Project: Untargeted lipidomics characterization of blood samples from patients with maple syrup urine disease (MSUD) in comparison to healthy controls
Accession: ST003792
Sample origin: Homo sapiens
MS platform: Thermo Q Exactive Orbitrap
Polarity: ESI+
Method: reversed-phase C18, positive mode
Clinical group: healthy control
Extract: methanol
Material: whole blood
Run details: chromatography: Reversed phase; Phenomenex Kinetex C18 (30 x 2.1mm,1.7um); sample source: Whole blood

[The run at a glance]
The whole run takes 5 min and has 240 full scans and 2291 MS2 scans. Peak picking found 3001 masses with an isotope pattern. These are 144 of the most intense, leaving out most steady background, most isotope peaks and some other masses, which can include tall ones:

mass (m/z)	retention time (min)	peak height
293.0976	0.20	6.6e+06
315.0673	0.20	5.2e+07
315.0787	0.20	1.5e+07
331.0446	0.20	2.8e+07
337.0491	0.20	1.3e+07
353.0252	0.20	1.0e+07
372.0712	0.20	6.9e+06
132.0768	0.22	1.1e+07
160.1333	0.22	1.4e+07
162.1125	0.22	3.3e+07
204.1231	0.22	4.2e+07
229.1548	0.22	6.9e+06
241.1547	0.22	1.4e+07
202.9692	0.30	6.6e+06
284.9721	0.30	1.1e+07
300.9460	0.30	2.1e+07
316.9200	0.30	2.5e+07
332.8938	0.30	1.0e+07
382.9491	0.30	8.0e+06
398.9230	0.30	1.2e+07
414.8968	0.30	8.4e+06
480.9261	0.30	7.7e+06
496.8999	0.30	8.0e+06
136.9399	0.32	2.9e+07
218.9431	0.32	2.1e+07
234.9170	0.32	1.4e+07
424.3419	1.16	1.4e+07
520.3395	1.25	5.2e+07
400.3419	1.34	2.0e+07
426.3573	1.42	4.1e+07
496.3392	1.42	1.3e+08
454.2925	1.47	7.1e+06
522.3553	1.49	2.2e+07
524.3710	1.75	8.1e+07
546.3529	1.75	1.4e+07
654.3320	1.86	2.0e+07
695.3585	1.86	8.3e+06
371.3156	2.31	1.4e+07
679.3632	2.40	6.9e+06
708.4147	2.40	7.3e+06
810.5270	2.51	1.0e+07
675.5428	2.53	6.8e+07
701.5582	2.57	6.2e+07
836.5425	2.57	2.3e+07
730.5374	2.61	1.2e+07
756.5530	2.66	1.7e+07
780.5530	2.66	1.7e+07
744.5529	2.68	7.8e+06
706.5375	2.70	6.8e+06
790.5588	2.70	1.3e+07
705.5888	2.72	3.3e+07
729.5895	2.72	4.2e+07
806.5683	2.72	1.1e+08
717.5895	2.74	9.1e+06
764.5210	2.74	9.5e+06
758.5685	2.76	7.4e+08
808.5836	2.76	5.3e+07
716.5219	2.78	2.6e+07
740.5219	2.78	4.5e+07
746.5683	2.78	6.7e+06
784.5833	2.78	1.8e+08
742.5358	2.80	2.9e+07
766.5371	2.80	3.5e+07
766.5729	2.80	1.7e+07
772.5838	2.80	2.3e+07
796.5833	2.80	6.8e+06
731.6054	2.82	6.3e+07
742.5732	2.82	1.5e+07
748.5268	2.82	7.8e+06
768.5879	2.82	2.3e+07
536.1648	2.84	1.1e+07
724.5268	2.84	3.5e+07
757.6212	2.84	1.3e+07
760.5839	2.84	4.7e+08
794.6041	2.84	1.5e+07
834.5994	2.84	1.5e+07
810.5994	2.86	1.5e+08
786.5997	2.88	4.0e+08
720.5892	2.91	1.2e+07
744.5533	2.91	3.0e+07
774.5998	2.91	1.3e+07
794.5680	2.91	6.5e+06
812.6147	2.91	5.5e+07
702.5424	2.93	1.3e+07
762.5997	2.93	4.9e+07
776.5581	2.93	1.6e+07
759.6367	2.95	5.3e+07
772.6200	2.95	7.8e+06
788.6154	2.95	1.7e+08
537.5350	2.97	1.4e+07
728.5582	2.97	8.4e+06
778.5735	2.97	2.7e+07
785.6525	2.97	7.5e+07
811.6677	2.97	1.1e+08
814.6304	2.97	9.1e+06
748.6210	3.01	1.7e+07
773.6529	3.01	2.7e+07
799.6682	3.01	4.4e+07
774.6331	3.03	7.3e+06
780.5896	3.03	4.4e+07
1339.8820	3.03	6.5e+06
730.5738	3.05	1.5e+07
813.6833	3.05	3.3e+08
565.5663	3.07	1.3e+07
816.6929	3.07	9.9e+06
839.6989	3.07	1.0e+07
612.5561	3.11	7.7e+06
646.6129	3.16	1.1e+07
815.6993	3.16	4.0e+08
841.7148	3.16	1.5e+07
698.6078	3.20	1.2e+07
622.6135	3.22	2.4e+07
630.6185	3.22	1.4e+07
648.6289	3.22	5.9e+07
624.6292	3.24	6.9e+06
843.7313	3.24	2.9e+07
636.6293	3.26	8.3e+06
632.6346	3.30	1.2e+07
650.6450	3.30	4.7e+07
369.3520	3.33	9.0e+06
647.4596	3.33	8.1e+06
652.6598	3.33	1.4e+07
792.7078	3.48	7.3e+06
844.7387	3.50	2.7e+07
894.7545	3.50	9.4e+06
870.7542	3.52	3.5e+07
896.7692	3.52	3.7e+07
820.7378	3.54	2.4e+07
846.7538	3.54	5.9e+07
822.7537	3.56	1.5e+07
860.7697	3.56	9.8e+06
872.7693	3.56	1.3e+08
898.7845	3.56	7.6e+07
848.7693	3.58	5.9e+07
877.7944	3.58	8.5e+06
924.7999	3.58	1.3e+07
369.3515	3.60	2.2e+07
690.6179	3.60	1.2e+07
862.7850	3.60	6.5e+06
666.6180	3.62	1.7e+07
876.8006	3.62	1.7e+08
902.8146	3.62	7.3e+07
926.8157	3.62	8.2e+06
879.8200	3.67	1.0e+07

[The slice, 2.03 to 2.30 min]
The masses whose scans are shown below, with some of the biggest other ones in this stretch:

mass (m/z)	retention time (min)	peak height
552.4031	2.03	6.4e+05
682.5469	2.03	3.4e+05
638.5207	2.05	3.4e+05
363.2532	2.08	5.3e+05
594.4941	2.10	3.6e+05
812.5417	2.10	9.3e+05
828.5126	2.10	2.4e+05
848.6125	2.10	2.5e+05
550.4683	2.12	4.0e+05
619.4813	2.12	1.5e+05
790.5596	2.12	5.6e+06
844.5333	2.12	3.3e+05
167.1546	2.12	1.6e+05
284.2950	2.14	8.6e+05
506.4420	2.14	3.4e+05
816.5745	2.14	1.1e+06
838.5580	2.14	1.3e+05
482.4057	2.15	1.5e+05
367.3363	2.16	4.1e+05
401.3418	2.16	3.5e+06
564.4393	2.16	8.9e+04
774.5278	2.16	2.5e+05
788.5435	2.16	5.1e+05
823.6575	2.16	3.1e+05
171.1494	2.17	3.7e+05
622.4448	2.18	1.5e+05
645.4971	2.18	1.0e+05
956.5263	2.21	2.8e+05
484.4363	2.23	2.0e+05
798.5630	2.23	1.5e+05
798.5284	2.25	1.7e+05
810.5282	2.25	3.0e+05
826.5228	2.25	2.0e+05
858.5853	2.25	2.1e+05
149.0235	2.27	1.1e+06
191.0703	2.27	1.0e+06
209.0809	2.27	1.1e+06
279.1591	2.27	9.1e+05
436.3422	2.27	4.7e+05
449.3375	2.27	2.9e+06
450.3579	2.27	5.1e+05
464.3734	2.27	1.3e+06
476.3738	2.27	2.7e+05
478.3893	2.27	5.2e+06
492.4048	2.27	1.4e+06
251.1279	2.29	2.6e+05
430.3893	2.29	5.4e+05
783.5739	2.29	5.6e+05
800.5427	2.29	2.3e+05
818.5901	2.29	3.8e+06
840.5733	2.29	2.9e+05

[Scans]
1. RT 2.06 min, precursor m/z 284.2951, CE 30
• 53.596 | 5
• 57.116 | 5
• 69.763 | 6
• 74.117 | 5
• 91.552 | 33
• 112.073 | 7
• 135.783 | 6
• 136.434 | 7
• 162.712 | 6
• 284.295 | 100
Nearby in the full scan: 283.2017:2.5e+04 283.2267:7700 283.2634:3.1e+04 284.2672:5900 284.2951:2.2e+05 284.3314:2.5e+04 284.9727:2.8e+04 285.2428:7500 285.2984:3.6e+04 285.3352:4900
Best ion formula, uncertain: C18H38NO+. This scan alone may not settle the call.

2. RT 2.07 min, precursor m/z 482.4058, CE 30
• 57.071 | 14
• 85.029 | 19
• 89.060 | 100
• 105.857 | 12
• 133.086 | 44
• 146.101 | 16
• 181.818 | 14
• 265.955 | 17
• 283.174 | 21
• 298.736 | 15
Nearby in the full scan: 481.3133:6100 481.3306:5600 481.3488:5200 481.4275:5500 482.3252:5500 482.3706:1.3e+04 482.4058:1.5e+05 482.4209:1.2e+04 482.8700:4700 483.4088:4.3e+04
Ion C25H56NO7+, likely [M+NH4]+ of C25H52O7; structure open. Likely class: Organooxygen compounds.
Peak formulas, by exact mass: 57.071 = C4H9+; 85.029 = C4H5O2+

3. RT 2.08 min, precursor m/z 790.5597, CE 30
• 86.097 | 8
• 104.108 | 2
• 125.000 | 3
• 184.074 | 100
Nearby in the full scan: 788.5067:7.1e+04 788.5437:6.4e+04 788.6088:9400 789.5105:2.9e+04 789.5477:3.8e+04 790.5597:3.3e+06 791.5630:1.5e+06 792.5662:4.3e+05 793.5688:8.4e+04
A weak lead: PC 34:2;O2, C42H80NO10P, [M+H]+.
Peak formulas, by exact mass: 86.097 = C5H12N+; 184.074 = C5H15NO4P+

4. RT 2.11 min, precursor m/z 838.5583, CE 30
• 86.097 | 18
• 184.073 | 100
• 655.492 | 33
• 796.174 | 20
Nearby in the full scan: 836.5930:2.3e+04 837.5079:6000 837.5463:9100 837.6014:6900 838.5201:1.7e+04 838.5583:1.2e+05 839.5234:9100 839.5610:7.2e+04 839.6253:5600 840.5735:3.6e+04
Ion formula C46H81NO10P+; adduct and structure open. Likely class: Glycerophospholipids.
Peak formulas, by exact mass: 86.097 = C5H12N+

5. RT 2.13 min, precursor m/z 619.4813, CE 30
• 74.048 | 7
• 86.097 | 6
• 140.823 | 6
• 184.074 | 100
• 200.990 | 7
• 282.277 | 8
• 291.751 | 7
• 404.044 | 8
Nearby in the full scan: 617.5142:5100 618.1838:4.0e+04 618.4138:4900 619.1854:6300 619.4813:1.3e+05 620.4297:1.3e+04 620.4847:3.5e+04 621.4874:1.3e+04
SM 28:1;O2, C33H67N2O6P, [M+H]+; sphingomyelin by its class-specific fragments. Sum composition; the individual chains are not resolved.
Peak formulas, by exact mass: 86.097 = C5H12N+; 184.074 = C5H15NO4P+

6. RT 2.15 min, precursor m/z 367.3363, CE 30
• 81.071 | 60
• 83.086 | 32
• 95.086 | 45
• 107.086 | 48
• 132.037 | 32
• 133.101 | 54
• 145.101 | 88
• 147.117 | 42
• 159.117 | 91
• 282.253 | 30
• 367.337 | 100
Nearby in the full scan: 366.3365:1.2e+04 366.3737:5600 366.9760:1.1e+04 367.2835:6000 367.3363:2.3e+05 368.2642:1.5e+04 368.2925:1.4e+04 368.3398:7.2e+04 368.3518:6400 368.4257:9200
Ion formula C27H43+; adduct and structure open.
Peak formulas, by exact mass: 81.071 = C6H9+; 83.086 = C6H11+; 95.086 = C7H11+; 107.086 = C8H11+; 133.101 = C10H13+; 145.101 = C11H13+; 147.117 = C11H15+; 159.117 = C12H15+; 367.337 = C27H43+ (precursor)

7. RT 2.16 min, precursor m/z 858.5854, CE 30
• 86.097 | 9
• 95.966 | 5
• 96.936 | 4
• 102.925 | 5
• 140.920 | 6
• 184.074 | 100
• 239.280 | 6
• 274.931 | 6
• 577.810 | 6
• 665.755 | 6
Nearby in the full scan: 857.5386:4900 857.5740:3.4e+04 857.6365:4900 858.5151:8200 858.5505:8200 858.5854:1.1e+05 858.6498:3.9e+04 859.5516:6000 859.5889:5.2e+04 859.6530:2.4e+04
Tentatively CCCCCC=CCC(O)C(O)CCCCCCCC(=O)OCC(COP(=O)([O-])OCC[N+](C)(C)C)OC(=O)CCCCCCCCCCc1oc(CCC)c(C)c1C or a related isomer (C46H84NO11P, [M+H]+).
Peak formulas, by exact mass: 86.097 = C5H12N+; 184.074 = C5H15NO4P+

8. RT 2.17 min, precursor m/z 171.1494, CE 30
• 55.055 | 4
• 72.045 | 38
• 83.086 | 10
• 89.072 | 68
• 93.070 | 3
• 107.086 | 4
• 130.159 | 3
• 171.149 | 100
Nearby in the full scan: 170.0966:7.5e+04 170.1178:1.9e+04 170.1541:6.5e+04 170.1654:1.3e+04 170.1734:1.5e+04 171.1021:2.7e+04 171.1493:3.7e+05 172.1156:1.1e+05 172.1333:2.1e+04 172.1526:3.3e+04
Ion C9H19N2O+, likely [M+H]+ of C9H18N2O; structure open.
Peak formulas, by exact mass: 55.055 = C4H7+; 72.045 = C3H6NO+ loss of C6H13N; 83.086 = C6H11+ loss of C3H8N2O; 89.072 = C3H9N2O+ loss of C6H10; 107.086 = C8H11+; 171.149 = C9H19N2O+ (precursor)
Ranked candidates for C9H18N2O [M+H]+: 0.28 3-Cyclohexyl-1,1-dimethylurea, CN(C)C(=O)NC1CCCCC1; 0.72 not listed

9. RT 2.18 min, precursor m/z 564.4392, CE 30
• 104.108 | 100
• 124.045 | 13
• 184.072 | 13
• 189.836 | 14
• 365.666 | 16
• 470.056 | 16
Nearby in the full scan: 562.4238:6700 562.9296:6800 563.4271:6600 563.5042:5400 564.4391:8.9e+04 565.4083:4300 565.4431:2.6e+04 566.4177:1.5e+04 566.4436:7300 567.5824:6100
Likely the lipid LPC O-22:1 (C30H62NO6P, [M+H]+).
Peak formulas, by exact mass: 104.108 = C5H14NO+

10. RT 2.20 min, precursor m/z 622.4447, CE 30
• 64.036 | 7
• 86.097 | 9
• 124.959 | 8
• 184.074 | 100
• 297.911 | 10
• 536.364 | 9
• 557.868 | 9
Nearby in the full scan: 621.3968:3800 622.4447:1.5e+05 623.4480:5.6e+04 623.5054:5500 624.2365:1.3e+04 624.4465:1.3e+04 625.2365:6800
PC 24:0, C32H64NO8P, [M+H]+; phosphatidylcholine by its class-specific fragments. Only the total of carbons and double bonds is known.
Peak formulas, by exact mass: 86.097 = C5H12N+; 184.074 = C5H15NO4P+

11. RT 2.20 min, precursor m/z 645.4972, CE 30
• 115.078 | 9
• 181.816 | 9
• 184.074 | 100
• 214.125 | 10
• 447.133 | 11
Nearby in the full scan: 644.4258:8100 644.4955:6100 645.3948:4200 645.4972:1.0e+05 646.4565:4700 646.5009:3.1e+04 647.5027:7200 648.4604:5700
SM 30:2;O2, C35H69N2O6P, [M+H]+; sphingomyelin by its class-specific fragments. Only the total of carbons and double bonds is known.
Peak formulas, by exact mass: 184.074 = C5H15NO4P+

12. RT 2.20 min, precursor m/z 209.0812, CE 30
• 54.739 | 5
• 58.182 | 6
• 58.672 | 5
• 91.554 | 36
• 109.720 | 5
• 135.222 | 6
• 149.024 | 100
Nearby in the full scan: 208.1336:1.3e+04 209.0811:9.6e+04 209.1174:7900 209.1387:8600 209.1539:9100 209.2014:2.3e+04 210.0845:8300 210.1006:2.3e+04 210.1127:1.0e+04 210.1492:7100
Ion formula C11H13O4+; adduct and structure open. Another ion of the same compound would help confirm this.
Peak formulas, by exact mass: 149.024 = C8H5O3+ loss of C3H8O

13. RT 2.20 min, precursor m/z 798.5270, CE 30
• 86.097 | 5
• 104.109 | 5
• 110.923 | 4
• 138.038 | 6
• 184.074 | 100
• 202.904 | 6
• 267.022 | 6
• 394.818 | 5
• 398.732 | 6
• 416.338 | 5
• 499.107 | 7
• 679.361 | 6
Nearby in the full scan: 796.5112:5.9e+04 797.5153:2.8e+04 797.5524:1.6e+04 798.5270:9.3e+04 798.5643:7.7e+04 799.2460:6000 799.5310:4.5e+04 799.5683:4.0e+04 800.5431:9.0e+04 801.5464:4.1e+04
Best ion formula, uncertain: C43H77NO10P+.
Peak formulas, by exact mass: 86.097 = C5H12N+; 184.074 = C5H15NO4P+; 267.022 = C15H8O3P+; 416.338 = C23H46NO5+

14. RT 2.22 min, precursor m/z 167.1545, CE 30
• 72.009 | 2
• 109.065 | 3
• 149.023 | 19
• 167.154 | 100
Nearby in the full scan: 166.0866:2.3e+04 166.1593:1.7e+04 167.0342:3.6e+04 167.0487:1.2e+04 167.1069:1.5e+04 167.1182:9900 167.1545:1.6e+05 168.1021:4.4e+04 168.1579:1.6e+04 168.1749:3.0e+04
Best ion formula, uncertain: C10H19N2+.

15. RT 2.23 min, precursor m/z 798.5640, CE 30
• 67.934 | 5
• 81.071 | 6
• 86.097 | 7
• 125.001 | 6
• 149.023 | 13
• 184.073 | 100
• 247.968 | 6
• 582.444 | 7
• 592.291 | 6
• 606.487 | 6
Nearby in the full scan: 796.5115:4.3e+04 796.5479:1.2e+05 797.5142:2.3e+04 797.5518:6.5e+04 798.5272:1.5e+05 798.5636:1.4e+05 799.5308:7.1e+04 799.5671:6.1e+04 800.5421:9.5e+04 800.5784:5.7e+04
Lipid PC 36:4;O (C44H80NO9P, [M+H]+); chains and positions are not fixed.
Peak formulas, by exact mass: 81.071 = C6H9+; 86.097 = C5H12N+; 125.001 = C2H6O4P+; 149.023 = C8H5O3+; 184.073 = C5H15NO4P+; 606.487 = C33H69NO6P+

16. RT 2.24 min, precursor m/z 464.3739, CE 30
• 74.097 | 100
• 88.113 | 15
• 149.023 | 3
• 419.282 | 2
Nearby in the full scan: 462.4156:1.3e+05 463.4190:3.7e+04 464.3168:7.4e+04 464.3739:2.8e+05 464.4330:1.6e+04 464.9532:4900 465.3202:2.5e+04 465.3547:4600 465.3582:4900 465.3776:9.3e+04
Best ion formula, uncertain: C28H50NO4+.
Peak formulas, by exact mass: 74.097 = C4H12N+; 88.113 = C5H14N+

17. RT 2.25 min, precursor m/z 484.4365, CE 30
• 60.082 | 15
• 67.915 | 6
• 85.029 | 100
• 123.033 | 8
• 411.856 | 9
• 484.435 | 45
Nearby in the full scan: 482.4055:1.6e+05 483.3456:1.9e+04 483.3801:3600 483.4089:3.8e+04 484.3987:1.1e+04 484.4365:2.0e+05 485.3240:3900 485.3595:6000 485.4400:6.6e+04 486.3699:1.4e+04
Best ion formula, uncertain: C29H58NO4+.
Peak formulas, by exact mass: 60.082 = C3H10N+; 85.029 = C4H5O2+; 484.435 = C29H58NO4+ (precursor)

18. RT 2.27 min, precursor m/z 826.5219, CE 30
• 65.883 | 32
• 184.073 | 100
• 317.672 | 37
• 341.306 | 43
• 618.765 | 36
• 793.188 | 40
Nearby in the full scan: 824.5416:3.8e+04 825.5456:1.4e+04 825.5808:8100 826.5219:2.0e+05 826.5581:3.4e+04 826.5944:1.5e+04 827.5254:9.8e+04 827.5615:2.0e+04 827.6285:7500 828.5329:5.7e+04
Best ion formula, uncertain: C44H77NO11P+. Some main peaks are unassigned, so the spectrum may be mixed.

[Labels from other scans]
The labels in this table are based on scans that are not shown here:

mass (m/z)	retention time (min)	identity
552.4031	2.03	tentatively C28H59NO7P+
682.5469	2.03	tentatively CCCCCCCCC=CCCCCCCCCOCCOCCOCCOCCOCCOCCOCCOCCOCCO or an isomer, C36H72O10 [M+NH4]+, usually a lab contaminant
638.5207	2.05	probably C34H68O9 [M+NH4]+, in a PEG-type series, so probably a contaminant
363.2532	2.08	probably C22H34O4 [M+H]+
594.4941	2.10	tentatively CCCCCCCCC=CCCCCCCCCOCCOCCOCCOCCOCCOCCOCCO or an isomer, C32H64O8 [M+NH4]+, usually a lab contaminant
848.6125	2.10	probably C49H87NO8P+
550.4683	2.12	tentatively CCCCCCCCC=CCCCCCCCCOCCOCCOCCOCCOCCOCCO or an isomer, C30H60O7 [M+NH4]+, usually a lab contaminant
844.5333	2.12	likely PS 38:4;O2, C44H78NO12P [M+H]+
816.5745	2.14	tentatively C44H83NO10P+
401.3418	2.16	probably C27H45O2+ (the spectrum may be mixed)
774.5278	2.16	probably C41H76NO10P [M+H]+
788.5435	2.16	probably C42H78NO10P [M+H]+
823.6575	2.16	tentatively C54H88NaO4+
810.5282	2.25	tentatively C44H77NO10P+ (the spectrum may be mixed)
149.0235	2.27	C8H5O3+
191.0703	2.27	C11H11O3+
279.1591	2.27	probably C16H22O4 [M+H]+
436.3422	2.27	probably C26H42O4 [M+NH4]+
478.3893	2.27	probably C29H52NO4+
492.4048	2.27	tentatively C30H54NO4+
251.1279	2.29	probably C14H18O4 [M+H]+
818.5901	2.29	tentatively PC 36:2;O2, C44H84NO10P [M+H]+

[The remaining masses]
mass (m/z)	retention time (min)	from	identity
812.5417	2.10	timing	probably [M+Na]+ of the molecule that gives 790.5596 (tentatively PC 34:2;O2)
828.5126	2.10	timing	probably [M+K]+ of the molecule that gives 790.5596 (tentatively PC 34:2;O2)
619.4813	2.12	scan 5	SM 28:1;O2, C33H67N2O6P [M+H]+
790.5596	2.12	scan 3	tentatively PC 34:2;O2, C42H80NO10P [M+H]+
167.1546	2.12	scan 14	tentatively C10H19N2+
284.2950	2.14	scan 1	tentatively C18H38NO+
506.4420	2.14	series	likely a PEG-type polymer or detergent, one of a series 44.026 Da apart in neutral mass
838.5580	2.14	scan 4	C46H81NO10P+
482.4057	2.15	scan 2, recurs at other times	probably C25H52O7 [M+NH4]+ (perhaps background, or a peak's tail)
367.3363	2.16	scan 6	C27H43+
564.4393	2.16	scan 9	likely LPC O-22:1, C30H62NO6P [M+H]+
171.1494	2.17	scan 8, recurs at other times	probably C9H18N2O [M+H]+ (perhaps background, or a peak's tail)
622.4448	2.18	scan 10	PC 24:0, C32H64NO8P [M+H]+
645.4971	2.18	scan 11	SM 30:2;O2, C35H69N2O6P [M+H]+
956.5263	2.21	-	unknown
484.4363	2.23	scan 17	tentatively C29H58NO4+
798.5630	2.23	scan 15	PC 36:4;O, C44H80NO9P [M+H]+
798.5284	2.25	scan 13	tentatively C43H77NO10P+
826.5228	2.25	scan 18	tentatively C44H77NO11P+ (the spectrum may be mixed)
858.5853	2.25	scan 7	tentatively CCCCCC=CCC(O)C(O)CCCCCCCC(=O)OCC(COP(=O)([O-])OCC[N+](C)(C)C)OC(=O)CCCCCCCCCCc1oc(CCC)c(C)c1C or an isomer, C46H84NO11P [M+H]+
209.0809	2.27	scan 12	probably C11H13O4+
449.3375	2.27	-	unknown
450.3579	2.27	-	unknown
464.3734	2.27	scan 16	tentatively C28H50NO4+
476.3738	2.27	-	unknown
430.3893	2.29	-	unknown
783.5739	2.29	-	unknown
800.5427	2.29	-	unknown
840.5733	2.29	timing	probably [M+Na]+ of the molecule that gives 818.5901 (tentatively PC 36:2;O2)

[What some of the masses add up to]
- At 2.12 min, 3 masses probably come from one molecule, tentatively PC 34:2;O2 (C42H80NO10P): 790.5596 [M+H]+, 812.5417 [M+Na]+ and 828.5126 [M+K]+.
- At 2.29 min, 2 masses probably come from one molecule, tentatively PC 36:2;O2 (C44H84NO10P): 818.5901 [M+H]+ and 840.5733 [M+Na]+.